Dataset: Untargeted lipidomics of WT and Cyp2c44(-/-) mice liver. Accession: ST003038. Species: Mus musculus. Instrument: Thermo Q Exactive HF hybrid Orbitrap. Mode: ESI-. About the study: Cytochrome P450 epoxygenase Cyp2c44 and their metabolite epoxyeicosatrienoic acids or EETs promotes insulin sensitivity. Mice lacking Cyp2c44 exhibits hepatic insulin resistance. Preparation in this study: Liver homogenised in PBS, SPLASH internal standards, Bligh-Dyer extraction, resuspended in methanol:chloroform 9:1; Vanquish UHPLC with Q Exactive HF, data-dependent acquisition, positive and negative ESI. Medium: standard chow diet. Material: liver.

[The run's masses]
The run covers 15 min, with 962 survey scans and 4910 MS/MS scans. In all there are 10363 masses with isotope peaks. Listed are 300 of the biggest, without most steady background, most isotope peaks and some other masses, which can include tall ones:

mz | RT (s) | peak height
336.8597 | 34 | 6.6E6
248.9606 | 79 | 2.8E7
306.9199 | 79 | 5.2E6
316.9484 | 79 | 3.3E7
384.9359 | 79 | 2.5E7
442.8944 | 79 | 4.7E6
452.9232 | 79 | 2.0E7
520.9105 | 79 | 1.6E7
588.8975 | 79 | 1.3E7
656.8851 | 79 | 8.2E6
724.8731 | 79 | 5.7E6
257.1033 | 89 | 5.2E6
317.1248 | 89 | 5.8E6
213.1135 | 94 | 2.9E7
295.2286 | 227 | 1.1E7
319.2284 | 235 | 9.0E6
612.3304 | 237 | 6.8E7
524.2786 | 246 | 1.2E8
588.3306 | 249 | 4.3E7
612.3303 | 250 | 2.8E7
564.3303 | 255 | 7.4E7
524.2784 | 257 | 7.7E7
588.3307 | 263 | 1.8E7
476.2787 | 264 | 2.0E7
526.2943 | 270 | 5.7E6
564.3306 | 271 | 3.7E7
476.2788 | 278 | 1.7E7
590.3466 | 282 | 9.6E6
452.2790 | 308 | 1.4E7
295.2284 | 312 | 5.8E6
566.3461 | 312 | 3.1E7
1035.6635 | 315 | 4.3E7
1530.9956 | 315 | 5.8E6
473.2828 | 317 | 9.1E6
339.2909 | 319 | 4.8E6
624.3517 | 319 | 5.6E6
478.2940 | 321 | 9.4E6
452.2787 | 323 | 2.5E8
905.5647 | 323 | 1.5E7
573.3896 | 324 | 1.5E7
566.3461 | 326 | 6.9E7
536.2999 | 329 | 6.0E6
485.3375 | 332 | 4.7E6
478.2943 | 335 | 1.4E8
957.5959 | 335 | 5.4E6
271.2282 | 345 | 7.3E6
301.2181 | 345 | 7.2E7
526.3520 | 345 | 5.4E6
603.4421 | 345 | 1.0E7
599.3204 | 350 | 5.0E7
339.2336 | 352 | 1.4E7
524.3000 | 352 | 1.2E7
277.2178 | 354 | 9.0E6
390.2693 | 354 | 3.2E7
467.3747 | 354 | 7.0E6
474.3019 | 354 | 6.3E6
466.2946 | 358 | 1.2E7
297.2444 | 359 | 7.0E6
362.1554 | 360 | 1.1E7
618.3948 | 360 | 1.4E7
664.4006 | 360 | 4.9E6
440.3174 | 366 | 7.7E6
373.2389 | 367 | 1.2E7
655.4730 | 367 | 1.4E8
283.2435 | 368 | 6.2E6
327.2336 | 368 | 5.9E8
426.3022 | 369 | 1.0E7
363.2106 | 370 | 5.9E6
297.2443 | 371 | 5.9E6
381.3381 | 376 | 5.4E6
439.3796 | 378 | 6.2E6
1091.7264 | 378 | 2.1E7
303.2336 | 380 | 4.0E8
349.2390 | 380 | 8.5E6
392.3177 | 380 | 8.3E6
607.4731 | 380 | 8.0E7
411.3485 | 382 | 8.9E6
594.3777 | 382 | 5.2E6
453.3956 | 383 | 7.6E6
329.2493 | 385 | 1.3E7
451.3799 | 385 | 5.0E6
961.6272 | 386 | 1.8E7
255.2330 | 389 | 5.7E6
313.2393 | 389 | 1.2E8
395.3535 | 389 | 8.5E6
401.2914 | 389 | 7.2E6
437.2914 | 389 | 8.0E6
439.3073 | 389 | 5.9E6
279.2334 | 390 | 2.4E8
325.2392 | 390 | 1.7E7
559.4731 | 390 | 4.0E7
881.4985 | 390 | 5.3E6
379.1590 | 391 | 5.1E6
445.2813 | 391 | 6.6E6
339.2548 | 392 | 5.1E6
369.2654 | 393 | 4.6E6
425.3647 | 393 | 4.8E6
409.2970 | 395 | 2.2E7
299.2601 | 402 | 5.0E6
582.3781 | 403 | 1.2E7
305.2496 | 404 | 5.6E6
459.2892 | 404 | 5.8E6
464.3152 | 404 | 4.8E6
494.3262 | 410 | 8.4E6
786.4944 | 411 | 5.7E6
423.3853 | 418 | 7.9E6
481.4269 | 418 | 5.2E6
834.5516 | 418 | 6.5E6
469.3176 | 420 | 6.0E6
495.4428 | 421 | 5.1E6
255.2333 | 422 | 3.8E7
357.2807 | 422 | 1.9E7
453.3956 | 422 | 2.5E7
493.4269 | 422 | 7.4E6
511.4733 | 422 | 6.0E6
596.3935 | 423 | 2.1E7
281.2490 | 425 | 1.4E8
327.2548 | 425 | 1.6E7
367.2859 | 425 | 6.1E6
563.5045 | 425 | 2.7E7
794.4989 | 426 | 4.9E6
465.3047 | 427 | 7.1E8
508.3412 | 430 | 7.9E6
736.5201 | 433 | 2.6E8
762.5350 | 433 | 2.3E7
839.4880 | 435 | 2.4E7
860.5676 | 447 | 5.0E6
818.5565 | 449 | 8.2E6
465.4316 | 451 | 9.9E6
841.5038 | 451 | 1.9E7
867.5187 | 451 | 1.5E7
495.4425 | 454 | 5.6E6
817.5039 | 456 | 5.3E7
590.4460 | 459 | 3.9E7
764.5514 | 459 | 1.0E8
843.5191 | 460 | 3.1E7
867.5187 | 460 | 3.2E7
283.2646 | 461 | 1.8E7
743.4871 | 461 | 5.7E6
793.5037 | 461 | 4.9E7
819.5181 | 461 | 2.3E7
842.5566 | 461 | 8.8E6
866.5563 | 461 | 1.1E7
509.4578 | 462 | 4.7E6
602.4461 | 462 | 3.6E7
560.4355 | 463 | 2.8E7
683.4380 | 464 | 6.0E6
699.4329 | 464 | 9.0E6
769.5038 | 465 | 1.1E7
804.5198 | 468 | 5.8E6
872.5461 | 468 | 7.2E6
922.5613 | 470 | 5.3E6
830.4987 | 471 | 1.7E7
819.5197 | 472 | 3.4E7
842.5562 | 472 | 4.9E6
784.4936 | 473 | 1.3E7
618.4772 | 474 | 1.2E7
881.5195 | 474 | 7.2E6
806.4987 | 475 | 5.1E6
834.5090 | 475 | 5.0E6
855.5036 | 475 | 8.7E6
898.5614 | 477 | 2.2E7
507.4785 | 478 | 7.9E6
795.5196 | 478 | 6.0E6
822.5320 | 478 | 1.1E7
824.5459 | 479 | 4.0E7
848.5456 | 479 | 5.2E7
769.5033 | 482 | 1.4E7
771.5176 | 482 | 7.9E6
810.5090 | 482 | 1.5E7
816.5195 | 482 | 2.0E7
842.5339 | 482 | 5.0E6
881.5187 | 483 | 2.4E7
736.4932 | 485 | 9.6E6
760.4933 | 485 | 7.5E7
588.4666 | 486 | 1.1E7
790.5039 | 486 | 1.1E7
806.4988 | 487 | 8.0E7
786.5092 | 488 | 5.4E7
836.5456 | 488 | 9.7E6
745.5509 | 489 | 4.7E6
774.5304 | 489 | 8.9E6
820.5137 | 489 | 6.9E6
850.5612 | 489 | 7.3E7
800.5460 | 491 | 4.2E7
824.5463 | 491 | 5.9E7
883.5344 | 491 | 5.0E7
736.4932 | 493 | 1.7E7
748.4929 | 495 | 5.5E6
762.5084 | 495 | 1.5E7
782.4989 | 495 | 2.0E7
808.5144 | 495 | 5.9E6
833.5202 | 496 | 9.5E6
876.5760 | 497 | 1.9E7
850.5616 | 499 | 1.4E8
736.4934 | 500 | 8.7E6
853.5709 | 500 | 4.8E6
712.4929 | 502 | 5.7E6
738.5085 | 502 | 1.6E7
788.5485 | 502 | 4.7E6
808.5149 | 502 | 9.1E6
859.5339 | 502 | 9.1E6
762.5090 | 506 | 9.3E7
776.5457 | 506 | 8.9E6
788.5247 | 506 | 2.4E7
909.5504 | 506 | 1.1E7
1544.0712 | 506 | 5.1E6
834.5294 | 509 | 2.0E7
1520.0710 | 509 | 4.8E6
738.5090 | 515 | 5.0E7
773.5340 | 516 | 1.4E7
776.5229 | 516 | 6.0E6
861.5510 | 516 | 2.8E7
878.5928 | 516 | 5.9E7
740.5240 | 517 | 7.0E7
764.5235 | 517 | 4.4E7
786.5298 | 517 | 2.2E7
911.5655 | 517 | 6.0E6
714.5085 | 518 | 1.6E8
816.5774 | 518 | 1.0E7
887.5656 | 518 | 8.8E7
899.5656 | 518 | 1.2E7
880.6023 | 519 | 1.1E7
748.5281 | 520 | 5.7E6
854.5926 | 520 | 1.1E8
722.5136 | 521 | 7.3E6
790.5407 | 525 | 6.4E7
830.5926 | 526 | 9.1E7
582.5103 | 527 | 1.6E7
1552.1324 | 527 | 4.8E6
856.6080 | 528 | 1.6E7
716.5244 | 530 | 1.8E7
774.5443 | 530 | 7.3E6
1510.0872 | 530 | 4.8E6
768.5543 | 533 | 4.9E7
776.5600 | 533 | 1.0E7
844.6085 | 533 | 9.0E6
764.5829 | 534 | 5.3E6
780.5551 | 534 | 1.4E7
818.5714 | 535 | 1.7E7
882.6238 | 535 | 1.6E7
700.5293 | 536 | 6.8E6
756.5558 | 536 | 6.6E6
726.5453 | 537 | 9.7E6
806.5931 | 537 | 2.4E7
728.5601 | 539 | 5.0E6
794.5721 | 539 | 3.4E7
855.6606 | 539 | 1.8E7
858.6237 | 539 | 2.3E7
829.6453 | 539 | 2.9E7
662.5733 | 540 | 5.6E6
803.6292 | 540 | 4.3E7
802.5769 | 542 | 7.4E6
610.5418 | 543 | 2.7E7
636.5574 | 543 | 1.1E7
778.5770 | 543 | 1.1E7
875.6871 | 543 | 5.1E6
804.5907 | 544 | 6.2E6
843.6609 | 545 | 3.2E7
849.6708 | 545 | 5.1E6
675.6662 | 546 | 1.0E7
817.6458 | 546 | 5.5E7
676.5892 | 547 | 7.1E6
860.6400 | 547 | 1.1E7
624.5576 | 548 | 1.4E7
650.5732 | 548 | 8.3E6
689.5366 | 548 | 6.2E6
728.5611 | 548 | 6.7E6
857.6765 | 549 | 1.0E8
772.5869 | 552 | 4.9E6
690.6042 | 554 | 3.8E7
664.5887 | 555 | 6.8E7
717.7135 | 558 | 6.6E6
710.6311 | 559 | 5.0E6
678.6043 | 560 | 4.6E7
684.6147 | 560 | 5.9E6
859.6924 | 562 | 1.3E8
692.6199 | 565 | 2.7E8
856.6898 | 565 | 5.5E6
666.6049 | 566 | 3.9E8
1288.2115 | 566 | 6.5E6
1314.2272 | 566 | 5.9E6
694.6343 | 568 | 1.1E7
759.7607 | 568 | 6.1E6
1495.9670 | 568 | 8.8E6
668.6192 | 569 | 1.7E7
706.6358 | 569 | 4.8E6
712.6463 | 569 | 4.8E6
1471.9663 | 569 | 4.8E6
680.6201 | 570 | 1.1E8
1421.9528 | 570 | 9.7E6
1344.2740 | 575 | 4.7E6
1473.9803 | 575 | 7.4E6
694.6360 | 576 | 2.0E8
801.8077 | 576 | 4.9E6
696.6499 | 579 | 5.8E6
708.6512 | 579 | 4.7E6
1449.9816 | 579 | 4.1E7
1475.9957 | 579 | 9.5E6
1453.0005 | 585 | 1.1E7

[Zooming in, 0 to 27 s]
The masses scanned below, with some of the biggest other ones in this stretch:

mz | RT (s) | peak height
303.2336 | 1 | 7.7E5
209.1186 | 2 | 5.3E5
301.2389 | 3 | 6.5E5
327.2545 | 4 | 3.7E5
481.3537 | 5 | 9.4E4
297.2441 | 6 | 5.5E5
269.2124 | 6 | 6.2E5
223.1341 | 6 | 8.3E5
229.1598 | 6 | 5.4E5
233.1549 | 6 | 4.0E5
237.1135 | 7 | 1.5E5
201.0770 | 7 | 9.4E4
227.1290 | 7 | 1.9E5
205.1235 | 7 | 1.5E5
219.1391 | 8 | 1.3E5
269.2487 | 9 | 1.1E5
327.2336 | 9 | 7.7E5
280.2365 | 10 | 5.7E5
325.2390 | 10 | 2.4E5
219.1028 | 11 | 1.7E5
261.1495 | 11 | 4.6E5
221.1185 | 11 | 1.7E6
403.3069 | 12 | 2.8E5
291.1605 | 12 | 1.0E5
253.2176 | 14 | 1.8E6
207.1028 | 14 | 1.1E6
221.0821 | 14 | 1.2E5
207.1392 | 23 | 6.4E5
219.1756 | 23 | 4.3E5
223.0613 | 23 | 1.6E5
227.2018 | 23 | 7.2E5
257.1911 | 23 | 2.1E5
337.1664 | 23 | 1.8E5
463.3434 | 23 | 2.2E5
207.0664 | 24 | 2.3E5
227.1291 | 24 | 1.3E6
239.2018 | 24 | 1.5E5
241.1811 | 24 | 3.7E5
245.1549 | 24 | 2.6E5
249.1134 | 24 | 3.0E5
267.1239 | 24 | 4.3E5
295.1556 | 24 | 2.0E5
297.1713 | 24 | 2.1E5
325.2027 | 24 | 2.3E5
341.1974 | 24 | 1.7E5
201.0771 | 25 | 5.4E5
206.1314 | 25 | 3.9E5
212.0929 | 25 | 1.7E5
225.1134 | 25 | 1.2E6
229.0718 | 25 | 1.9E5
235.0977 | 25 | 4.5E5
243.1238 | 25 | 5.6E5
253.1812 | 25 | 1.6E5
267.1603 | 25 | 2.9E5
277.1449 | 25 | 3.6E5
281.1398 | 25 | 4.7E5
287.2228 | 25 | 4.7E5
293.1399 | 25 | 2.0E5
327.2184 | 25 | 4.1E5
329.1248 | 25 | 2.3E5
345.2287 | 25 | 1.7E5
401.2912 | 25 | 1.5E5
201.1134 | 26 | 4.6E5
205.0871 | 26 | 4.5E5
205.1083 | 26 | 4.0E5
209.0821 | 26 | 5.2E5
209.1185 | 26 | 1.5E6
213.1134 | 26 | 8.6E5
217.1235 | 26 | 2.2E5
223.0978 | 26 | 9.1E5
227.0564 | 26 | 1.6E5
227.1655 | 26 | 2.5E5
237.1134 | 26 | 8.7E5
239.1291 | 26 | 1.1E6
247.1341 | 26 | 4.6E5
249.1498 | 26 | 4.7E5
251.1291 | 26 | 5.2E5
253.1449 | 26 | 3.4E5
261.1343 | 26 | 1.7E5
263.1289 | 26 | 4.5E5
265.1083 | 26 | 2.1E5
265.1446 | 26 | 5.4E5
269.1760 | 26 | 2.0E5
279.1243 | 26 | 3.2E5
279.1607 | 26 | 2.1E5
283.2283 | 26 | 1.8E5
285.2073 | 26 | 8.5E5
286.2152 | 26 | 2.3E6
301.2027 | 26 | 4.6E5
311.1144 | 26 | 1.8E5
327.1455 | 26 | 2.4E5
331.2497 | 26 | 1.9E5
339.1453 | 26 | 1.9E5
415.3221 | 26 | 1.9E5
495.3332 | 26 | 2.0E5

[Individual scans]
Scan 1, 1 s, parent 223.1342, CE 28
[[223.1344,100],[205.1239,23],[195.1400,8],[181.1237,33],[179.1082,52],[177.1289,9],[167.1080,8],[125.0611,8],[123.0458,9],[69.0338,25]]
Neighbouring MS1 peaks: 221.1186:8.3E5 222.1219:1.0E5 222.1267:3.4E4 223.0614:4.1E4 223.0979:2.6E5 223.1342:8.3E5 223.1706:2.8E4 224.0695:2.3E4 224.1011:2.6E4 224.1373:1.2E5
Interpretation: The ion is C13H19O3-.
Annotated peaks:
69.0338: C4H5O- (C9H14O2 lost)
123.0458: C7H7O2- (C6H12O lost)
125.0611: C7H9O2- (C6H10O lost)
167.1080: C10H15O2- (C3H4O lost)
177.1289: C12H17O- (CH2O2 lost)
179.1082: C11H15O2- (C2H4O lost)
181.1237: C11H17O2- (C2H2O lost)
195.1400: C12H19O2- (CO lost)
205.1239: C13H17O2- (H2O lost)
223.1344: C13H19O3- precursor

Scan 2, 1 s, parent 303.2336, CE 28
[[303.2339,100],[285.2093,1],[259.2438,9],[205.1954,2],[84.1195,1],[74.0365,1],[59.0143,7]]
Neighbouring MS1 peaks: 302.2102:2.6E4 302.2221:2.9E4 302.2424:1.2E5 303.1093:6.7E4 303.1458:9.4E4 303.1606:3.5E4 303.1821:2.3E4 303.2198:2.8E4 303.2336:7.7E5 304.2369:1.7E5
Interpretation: Likely formula C20H32O2 ([M-H]-, ion C20H31O2-). Class: Fatty Acyls.
Annotated peaks:
59.0143: C2H3O2-
259.2438: C19H31- (CO2 lost)
303.2339: C20H31O2- precursor

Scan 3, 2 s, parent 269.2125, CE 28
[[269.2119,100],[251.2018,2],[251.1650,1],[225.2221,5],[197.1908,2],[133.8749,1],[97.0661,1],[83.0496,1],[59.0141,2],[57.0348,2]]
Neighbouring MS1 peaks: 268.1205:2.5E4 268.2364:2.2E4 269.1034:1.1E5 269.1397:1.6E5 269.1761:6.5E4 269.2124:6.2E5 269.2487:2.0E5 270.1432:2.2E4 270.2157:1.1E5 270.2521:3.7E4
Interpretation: The ion is C16H29O3-. Class: Fatty Acyls.
Annotated peaks:
57.0348: C3H5O-
59.0141: C2H3O2-
83.0496: C5H7O- (C11H22O2 lost)
97.0661: C6H9O- (C10H20O2 lost)
197.1908: C13H25O- (C3H4O2 lost)
225.2221: C15H29O- (CO2 lost)
251.2018: C16H27O2- (H2O lost)
269.2119: C16H29O3- precursor

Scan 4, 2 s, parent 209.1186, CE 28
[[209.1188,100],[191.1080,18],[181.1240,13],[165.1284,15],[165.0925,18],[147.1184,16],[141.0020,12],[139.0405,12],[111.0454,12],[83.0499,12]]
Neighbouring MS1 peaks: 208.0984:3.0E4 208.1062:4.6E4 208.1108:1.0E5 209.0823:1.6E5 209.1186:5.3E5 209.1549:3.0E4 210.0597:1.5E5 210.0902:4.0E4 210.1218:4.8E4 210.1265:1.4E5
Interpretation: The ion is C12H17O3-.
Annotated peaks:
83.0499: C5H7O- (C7H10O2 lost)
111.0454: C6H7O2- (C6H10O lost)
139.0405: C7H7O3- (C5H10 lost)
147.1184: C11H15- (CH2O3 lost)
165.0925: C10H13O2- (C2H4O lost)
165.1284: C11H17O- (CO2 lost)
181.1240: C11H17O2- (CO lost)
191.1080: C12H15O2- (H2O lost)
209.1188: C12H17O3- precursor

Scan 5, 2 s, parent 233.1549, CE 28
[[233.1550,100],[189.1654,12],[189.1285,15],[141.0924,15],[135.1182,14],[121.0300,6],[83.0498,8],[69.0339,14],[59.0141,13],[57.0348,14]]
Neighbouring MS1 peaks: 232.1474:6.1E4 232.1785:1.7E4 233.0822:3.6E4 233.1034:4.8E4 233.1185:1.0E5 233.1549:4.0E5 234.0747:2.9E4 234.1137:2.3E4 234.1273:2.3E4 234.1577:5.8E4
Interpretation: Likely formula C15H22O2 ([M-H]-, ion C15H21O2-).
Annotated peaks:
57.0348: C3H5O- (C12H16O lost)
59.0141: C2H3O2- (C13H18 lost)
69.0339: C4H5O- (C11H16O lost)
83.0498: C5H7O- (C10H14O lost)
121.0300: C7H5O2- (C8H16 lost)
135.1182: C10H15- (C5H6O2 lost)
141.0924: C8H13O2- (C7H8 lost)
189.1285: C13H17O- (C2H4O lost)
189.1654: C14H21- (CO2 lost)
233.1550: C15H21O2- precursor

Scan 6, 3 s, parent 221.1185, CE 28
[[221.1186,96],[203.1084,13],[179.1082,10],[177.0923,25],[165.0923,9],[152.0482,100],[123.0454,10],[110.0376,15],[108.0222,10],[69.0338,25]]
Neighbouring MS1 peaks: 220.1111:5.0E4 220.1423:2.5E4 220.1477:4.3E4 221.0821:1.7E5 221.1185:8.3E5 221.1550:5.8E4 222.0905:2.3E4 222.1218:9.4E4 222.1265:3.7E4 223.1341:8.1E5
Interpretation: The ion is C13H17O3-.
Annotated peaks:
69.0338: C4H5O- (C9H12O2 lost)
110.0376: C6H6O2-•
123.0454: C7H7O2- (C6H10O lost)
152.0482: C8H8O3-•
165.0923: C10H13O2- (C3H4O lost)
177.0923: C11H13O2- (C2H4O lost)
179.1082: C11H15O2- (C2H2O lost)
203.1084: C13H15O2- (H2O lost)
221.1186: C13H17O3- precursor

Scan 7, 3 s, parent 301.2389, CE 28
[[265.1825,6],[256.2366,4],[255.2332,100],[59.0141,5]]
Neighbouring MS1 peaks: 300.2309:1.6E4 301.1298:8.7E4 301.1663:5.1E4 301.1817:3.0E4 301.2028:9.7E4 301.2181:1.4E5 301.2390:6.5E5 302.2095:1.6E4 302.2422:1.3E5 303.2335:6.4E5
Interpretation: The ion is C17H33O4-.
Annotated peaks:
59.0141: C2H3O2-
255.2332: C16H31O2- (CH2O2 lost)

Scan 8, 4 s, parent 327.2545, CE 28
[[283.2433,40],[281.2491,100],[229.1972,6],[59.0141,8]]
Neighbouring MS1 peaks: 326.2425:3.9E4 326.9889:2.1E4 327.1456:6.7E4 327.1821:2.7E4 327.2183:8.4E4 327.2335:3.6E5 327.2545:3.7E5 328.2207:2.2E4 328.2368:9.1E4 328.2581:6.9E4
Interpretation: The ion is C19H35O4-. Class: Fatty Acyls.
Annotated peaks:
59.0141: C2H3O2-
229.1972: C17H25-
281.2491: C18H33O2- (CH2O2 lost)

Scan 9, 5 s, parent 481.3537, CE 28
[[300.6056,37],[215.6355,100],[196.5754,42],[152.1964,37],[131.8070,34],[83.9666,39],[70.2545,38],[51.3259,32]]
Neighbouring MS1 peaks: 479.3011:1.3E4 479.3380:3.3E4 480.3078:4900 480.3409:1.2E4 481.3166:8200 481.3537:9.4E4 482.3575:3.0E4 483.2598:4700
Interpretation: Best ion formula, uncertain: C28H49O6-. Another ion of the same compound would help confirm this. Some main peaks are unassigned, so the spectrum may be mixed.

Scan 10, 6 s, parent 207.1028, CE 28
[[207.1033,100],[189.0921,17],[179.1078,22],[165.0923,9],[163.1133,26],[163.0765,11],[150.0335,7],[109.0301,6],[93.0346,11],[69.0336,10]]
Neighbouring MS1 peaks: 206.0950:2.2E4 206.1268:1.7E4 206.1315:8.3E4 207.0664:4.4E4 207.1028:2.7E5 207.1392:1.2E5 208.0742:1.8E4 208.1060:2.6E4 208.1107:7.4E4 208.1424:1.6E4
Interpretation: The ion is C12H15O3-.
Annotated peaks:
93.0346: C6H5O- (C6H10O2 lost)
109.0301: C6H5O2- (C6H10O lost)
163.0765: C10H11O2- (C2H4O lost)
163.1133: C11H15O- (CO2 lost)
165.0923: C10H13O2- (C2H2O lost)
179.1078: C11H15O2- (CO lost)
189.0921: C12H13O2- (H2O lost)
207.1033: C12H15O3- precursor

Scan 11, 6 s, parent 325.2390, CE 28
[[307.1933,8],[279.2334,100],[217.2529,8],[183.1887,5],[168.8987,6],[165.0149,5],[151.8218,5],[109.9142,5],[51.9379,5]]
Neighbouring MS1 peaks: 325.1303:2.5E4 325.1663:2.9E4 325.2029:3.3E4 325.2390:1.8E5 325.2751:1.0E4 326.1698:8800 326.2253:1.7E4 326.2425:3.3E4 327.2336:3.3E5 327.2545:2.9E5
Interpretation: The ion is C19H33O4-.
Annotated peaks:
279.2334: C18H31O2- (CH2O2 lost)

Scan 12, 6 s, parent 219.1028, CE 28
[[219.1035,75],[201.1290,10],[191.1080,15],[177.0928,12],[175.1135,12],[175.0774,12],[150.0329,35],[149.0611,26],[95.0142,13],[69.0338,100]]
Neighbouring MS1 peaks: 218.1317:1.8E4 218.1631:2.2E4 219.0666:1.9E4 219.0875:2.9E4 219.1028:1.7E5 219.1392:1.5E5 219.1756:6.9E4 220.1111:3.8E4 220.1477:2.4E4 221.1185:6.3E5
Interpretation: The ion is C13H15O3-.
Annotated peaks:
69.0338: C4H5O- (C9H10O2 lost)
95.0142: C5H3O2- (C8H12O lost)
149.0611: C9H9O2- (C4H6O lost)
150.0329: C8H6O3-•
175.0774: C11H11O2- (C2H4O lost)
175.1135: C12H15O- (CO2 lost)
177.0928: C11H13O2- (C2H2O lost)
191.1080: C12H15O2- (CO lost)
219.1035: C13H15O3- precursor

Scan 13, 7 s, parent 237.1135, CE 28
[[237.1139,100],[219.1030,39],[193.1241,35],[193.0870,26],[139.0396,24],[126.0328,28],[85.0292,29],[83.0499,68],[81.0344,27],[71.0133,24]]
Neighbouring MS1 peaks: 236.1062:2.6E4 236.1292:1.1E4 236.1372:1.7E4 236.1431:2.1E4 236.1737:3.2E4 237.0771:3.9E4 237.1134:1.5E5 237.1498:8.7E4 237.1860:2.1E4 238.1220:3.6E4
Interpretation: The ion is C13H17O4-.
Annotated peaks:
71.0133: C3H3O2- (C10H14O2 lost)
81.0344: C5H5O- (C8H12O3 lost)
83.0499: C5H7O- (C8H10O3 lost)
85.0292: C4H5O2- (C9H12O2 lost)
126.0328: C6H6O3-•
139.0396: C7H7O3- (C6H10O lost)
193.0870: C11H13O3- (C2H4O lost)
193.1241: C12H17O2- (CO2 lost)
219.1030: C13H15O3- (H2O lost)
237.1139: C13H17O4- precursor

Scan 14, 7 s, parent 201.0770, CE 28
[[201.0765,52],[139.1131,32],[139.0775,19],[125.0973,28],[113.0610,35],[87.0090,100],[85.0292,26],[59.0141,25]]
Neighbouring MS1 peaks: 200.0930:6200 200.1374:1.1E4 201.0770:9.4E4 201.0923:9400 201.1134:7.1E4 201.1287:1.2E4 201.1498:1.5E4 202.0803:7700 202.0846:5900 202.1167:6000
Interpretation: The ion is C9H13O5-.
Annotated peaks:
59.0141: C2H3O2- (C7H10O3 lost)
85.0292: C4H5O2- (C5H8O3 lost)
87.0090: C3H3O3- (C6H10O2 lost)
113.0610: C6H9O2- (C3H4O3 lost)
139.0775: C8H11O2- (CH2O3 lost)
201.0765: C9H13O5- precursor

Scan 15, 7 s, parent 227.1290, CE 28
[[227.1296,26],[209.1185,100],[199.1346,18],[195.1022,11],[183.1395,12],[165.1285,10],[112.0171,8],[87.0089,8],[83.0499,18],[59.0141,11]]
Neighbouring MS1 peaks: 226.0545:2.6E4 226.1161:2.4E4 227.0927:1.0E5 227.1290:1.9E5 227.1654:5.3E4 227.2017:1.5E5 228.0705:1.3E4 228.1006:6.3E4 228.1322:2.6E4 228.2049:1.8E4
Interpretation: The ion is C12H19O4-.
Annotated peaks:
59.0141: C2H3O2- (C10H16O2 lost)
83.0499: C5H7O- (C7H12O3 lost)
87.0089: C3H3O3- (C9H16O lost)
165.1285: C11H17O- (CH2O3 lost)
183.1395: C11H19O2- (CO2 lost)
195.1022: C11H15O3- (CH4O lost)
199.1346: C11H19O3- (CO lost)
209.1185: C12H17O3- (H2O lost)
227.1296: C12H19O4- precursor

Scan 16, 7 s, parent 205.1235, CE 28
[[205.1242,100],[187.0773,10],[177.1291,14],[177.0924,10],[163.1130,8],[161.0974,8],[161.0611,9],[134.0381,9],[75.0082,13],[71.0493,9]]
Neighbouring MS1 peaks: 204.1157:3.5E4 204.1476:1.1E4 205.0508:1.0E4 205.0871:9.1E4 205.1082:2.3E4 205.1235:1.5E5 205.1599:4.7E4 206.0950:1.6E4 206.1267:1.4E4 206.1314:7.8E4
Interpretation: Likely formula C13H18O2 ([M-H]-, ion C13H17O2-).
Annotated peaks:
134.0381: C8H6O2-•
161.0611: C10H9O2- (C3H8 lost)
161.0974: C11H13O- (C2H4O lost)
163.1130: C11H15O- (C2H2O lost)
177.0924: C11H13O2- (C2H4 lost)
177.1291: C12H17O- (CO lost)
205.1242: C13H17O2- precursor

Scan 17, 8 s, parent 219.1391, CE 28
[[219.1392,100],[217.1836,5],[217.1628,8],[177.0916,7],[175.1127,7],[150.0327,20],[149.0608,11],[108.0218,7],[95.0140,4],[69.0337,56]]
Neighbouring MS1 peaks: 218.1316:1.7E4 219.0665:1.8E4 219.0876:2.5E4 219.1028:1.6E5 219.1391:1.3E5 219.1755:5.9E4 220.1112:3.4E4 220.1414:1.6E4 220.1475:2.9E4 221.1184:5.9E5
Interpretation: Likely formula C14H20O2 ([M-H]-, ion C14H19O2-). The spectrum may be mixed.

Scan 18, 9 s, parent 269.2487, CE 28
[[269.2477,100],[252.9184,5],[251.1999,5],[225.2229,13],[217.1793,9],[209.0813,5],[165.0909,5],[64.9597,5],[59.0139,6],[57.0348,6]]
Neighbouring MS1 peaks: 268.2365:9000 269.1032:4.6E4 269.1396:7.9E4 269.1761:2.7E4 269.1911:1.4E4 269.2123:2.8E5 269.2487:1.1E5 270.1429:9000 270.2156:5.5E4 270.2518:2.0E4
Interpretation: Best ion formula, uncertain: C17H33O2-. The spectrum may be mixed.

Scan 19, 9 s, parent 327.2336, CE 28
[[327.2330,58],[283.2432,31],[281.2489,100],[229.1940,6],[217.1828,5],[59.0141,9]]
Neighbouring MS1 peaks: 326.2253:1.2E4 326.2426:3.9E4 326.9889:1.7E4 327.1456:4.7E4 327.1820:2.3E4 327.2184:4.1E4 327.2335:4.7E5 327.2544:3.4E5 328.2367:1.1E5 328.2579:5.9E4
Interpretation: The ion is C22H31O2-. A better scan would help confirm this. Some main peaks are unassigned, so the spectrum may be mixed. The spectrum may be mixed.

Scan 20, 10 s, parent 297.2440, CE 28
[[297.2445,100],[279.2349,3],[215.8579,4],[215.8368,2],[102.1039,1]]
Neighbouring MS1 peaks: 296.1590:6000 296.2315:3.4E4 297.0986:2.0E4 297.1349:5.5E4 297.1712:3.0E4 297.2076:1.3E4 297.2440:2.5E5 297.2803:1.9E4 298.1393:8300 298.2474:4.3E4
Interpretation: The ion is C18H33O3-. A better scan would help confirm this.

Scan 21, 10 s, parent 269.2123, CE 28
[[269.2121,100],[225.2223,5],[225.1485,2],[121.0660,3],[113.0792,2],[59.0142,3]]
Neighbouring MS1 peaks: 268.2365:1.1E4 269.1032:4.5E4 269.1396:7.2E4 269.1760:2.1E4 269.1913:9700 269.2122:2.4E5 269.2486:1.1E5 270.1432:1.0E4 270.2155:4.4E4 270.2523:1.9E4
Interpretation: The ion is C16H29O3-.
Annotated peaks:
59.0142: C2H3O2-
121.0660: C8H9O-
225.2223: C15H29O- (CO2 lost)
269.2121: C16H29O3- precursor
Possible structures for C16H30O3 [M-H]- (probability):
3-oxopalmitic acid, CCCCCCCCCCCCCC(=O)CC(=O)O, p=0.14
something else, p=0.86

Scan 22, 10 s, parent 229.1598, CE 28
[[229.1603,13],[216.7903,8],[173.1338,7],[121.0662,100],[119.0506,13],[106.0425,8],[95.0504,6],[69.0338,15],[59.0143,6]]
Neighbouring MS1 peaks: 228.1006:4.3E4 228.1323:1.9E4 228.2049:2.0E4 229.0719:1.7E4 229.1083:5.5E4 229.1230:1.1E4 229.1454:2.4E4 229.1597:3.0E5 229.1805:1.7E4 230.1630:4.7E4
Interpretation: Best ion formula, uncertain: C16H21O-.
Annotated peaks:
69.0338: C4H5O- (C12H16 lost)
95.0504: C6H7O- (C10H14 lost)
119.0506: C8H7O- (C8H14 lost)
121.0662: C8H9O- (C8H12 lost)
173.1338: C13H17- (C3H4O lost)
229.1603: C16H21O- precursor

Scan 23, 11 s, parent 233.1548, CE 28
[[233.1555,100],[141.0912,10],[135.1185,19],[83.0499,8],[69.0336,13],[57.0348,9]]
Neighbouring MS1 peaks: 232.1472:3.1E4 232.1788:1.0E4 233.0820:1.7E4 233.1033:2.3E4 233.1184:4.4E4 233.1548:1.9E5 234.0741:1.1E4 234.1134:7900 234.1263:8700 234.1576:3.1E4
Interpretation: The ion is C15H21O2-.
Annotated peaks:
57.0348: C3H5O- (C12H16O lost)
83.0499: C5H7O- (C10H14O lost)
135.1185: C10H15- (C5H6O2 lost)
233.1555: C15H21O2- precursor
Possible structures for C15H22O2 [M-H]- (probability):
Artemisinic acid, C=C(C(=O)O)C1CCC(C)C2CCC(C)=CC12, p=0.48
something else, p=0.52

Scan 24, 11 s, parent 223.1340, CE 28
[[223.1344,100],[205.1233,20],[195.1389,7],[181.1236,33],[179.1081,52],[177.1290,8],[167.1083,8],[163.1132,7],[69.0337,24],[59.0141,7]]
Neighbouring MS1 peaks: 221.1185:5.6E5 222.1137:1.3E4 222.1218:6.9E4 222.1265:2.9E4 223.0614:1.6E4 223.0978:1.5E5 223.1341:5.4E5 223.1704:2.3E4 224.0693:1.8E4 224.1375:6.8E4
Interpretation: The ion is C13H19O3-.
Annotated peaks:
59.0141: C2H3O2- (C11H16O lost)
69.0337: C4H5O- (C9H14O2 lost)
163.1132: C11H15O- (C2H4O2 lost)
167.1083: C10H15O2- (C3H4O lost)
177.1290: C12H17O- (CH2O2 lost)
179.1081: C11H15O2- (C2H4O lost)
181.1236: C11H17O2- (C2H2O lost)
195.1389: C12H19O2- (CO lost)
205.1233: C13H17O2- (H2O lost)
223.1344: C13H19O3- precursor

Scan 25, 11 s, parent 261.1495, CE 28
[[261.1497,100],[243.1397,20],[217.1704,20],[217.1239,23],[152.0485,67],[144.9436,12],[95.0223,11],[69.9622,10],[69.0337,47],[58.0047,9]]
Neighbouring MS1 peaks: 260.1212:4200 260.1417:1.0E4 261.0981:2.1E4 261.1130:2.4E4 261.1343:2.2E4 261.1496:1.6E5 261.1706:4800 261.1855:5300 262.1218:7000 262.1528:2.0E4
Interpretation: Best ion formula, uncertain: C16H21O3-. Another ion of the same compound would help confirm this.
Annotated peaks:
69.0337: C4H5O- (C12H16O2 lost)
152.0485: C8H8O3-•
217.1239: C14H17O2- (C2H4O lost)
243.1397: C16H19O2- (H2O lost)
261.1497: C16H21O3- precursor

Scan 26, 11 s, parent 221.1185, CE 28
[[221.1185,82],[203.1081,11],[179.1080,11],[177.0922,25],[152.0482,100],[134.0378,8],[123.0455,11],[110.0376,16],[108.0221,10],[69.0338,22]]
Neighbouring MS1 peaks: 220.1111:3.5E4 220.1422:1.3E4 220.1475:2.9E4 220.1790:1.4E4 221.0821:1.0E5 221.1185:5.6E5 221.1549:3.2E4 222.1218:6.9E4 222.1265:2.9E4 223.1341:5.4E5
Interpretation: The ion is C13H17O3-.
Annotated peaks:
69.0338: C4H5O- (C9H12O2 lost)
108.0221: C6H4O2-•
110.0376: C6H6O2-•
123.0455: C7H7O2- (C6H10O lost)
152.0482: C8H8O3-•
177.0922: C11H13O2- (C2H4O lost)
179.1080: C11H15O2- (C2H2O lost)
203.1081: C13H15O2- (H2O lost)
221.1185: C13H17O3- precursor

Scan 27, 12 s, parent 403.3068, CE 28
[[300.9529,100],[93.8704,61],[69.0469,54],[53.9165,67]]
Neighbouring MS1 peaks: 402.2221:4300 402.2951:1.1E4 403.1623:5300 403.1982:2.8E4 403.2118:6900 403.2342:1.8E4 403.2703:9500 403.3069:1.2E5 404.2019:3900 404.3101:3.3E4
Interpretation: Best ion formula, uncertain: C22H43O6-. Some main peaks are unassigned, so the spectrum may be mixed.

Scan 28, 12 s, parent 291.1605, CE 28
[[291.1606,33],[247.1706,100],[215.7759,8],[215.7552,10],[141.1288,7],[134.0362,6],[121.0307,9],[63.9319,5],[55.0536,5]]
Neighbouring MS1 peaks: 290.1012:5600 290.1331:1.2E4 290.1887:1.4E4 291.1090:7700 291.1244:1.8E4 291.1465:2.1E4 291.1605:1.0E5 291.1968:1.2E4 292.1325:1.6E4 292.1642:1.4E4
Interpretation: Losses from the precursor: CO2 to 247.1706. Tentative formulas, best first: C17H23O4-, score 0.75. Under C17H23O4-: assigned ions: 247.1706 C16H23O2-, 141.1288 C9H17O-.

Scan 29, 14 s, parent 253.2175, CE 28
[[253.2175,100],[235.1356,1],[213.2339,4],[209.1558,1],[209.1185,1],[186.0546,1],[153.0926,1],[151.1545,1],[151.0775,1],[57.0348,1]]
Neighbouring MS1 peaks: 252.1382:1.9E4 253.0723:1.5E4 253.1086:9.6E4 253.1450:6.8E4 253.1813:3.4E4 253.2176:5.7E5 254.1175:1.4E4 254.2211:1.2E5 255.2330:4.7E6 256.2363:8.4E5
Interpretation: Best ion formula, uncertain: C16H29O2-.

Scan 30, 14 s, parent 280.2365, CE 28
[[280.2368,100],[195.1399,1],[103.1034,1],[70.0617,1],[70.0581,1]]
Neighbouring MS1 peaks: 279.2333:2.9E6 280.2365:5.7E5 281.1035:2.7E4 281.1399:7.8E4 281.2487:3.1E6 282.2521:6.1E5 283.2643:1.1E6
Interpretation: Best ion formula, uncertain: C18H31O2-. What was isolated is the M+1 isotope of that ion.

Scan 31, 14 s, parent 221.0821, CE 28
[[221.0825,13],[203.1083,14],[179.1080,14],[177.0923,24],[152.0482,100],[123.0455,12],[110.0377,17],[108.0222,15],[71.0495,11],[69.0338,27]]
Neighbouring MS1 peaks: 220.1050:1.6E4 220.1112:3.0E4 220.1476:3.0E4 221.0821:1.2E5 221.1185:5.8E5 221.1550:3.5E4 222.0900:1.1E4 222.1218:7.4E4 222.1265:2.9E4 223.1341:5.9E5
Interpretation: Likely formula C12H14O4 ([M-H]-, ion C12H13O4-). The spectrum may be mixed.
Annotated peaks:
69.0338: C4H5O- (C8H8O3 lost)
71.0495: C4H7O- (C8H6O3 lost)
108.0222: C6H4O2-•
110.0377: C6H6O2-•
123.0455: C7H7O2- (C5H6O2 lost)
152.0482: C8H8O3-•
177.0923: C11H13O2- (CO2 lost)
221.0825: C12H13O4- precursor

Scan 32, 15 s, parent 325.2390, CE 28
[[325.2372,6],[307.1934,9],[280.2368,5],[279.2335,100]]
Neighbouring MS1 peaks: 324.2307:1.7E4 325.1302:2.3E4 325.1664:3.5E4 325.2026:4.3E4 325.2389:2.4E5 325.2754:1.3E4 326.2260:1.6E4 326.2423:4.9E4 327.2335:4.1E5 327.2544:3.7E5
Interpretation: The ion is C19H33O4-. Class: Fatty Acyls.
Annotated peaks:
279.2335: C18H31O2- (CH2O2 lost)
325.2372: C19H33O4- precursor

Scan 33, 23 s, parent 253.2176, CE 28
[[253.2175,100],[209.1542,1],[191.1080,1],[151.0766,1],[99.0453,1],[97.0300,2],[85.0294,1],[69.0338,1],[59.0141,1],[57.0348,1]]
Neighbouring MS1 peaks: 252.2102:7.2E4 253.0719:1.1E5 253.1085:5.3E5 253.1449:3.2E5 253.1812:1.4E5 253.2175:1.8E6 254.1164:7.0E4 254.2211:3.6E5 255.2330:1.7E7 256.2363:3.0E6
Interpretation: Likely formula C16H30O2 ([M-H]-, ion C16H29O2-).
Annotated peaks:
57.0348: C3H5O- (C13H24O lost)
59.0141: C2H3O2- (C14H26 lost)
69.0338: C4H5O- (C12H24O lost)
85.0294: C4H5O2- (C12H24 lost)
97.0300: C5H5O2- (C11H24 lost)
99.0453: C5H7O2- (C11H22 lost)
209.1542: C13H21O2- (C3H8 lost)
253.2175: C16H29O2- precursor

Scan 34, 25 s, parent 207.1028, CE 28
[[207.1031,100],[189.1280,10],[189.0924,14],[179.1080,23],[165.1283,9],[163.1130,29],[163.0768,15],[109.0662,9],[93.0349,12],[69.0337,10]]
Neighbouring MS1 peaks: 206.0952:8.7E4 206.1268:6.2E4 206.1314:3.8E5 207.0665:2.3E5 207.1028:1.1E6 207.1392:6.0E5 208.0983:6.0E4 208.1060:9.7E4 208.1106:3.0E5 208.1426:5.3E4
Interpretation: The ion is C12H15O3-.
Annotated peaks:
93.0349: C6H5O- (C6H10O2 lost)
109.0662: C7H9O- (C5H6O2 lost)
163.0768: C10H11O2- (C2H4O lost)
163.1130: C11H15O- (CO2 lost)
179.1080: C11H15O2- (CO lost)
189.0924: C12H13O2- (H2O lost)
207.1031: C12H15O3- precursor

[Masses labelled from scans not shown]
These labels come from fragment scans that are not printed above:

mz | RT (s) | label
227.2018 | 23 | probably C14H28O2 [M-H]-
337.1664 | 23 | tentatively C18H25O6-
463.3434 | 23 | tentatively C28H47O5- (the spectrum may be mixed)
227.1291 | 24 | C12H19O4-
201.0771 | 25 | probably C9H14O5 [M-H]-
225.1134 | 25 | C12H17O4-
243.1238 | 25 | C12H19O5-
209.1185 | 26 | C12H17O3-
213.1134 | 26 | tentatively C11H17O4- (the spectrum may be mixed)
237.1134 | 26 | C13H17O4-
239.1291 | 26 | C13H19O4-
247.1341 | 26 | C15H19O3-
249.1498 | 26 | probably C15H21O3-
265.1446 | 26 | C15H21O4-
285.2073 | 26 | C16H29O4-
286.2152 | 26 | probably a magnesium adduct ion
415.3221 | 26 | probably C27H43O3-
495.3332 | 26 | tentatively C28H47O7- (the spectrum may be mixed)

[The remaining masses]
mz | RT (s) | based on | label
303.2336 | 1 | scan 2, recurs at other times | probably C20H32O2 [M-H]- (perhaps background, or a peak's tail)
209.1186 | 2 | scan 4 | C12H17O3-
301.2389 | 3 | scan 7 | C17H33O4-
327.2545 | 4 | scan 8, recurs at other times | C19H35O4- (perhaps background, or a peak's tail)
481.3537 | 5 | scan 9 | tentatively C28H49O6- (the spectrum may be mixed)
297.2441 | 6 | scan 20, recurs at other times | probably C18H33O3- (perhaps background, or a peak's tail)
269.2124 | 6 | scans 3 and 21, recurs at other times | C16H29O3- (perhaps background, or a peak's tail)
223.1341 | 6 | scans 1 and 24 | C13H19O3-
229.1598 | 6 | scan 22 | tentatively C16H21O-
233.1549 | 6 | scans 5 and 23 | probably C15H22O2 [M-H]-
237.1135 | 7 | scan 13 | C13H17O4-
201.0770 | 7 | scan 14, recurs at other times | C9H13O5- (perhaps background, or a peak's tail)
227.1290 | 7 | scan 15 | C12H19O4-
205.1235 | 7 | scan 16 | probably C13H18O2 [M-H]-
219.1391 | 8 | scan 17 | probably C14H20O2 [M-H]- (the spectrum may be mixed)
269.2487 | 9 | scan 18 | tentatively C17H33O2- (the spectrum may be mixed)
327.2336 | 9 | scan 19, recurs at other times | probably C22H31O2- (the spectrum may be mixed) (perhaps background, or a peak's tail)
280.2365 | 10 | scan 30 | perhaps an isotope peak of C18H31O2-
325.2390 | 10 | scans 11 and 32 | C19H33O4-
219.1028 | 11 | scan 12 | C13H15O3-
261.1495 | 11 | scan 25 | tentatively C16H21O3-
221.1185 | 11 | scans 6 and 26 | C13H17O3-
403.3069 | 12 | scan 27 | tentatively C22H43O6- (the spectrum may be mixed)
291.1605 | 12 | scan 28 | unknown
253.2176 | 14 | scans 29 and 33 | probably C16H30O2 [M-H]-
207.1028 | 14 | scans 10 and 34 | C12H15O3-
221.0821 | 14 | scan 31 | probably C12H14O4 [M-H]- (the spectrum may be mixed)
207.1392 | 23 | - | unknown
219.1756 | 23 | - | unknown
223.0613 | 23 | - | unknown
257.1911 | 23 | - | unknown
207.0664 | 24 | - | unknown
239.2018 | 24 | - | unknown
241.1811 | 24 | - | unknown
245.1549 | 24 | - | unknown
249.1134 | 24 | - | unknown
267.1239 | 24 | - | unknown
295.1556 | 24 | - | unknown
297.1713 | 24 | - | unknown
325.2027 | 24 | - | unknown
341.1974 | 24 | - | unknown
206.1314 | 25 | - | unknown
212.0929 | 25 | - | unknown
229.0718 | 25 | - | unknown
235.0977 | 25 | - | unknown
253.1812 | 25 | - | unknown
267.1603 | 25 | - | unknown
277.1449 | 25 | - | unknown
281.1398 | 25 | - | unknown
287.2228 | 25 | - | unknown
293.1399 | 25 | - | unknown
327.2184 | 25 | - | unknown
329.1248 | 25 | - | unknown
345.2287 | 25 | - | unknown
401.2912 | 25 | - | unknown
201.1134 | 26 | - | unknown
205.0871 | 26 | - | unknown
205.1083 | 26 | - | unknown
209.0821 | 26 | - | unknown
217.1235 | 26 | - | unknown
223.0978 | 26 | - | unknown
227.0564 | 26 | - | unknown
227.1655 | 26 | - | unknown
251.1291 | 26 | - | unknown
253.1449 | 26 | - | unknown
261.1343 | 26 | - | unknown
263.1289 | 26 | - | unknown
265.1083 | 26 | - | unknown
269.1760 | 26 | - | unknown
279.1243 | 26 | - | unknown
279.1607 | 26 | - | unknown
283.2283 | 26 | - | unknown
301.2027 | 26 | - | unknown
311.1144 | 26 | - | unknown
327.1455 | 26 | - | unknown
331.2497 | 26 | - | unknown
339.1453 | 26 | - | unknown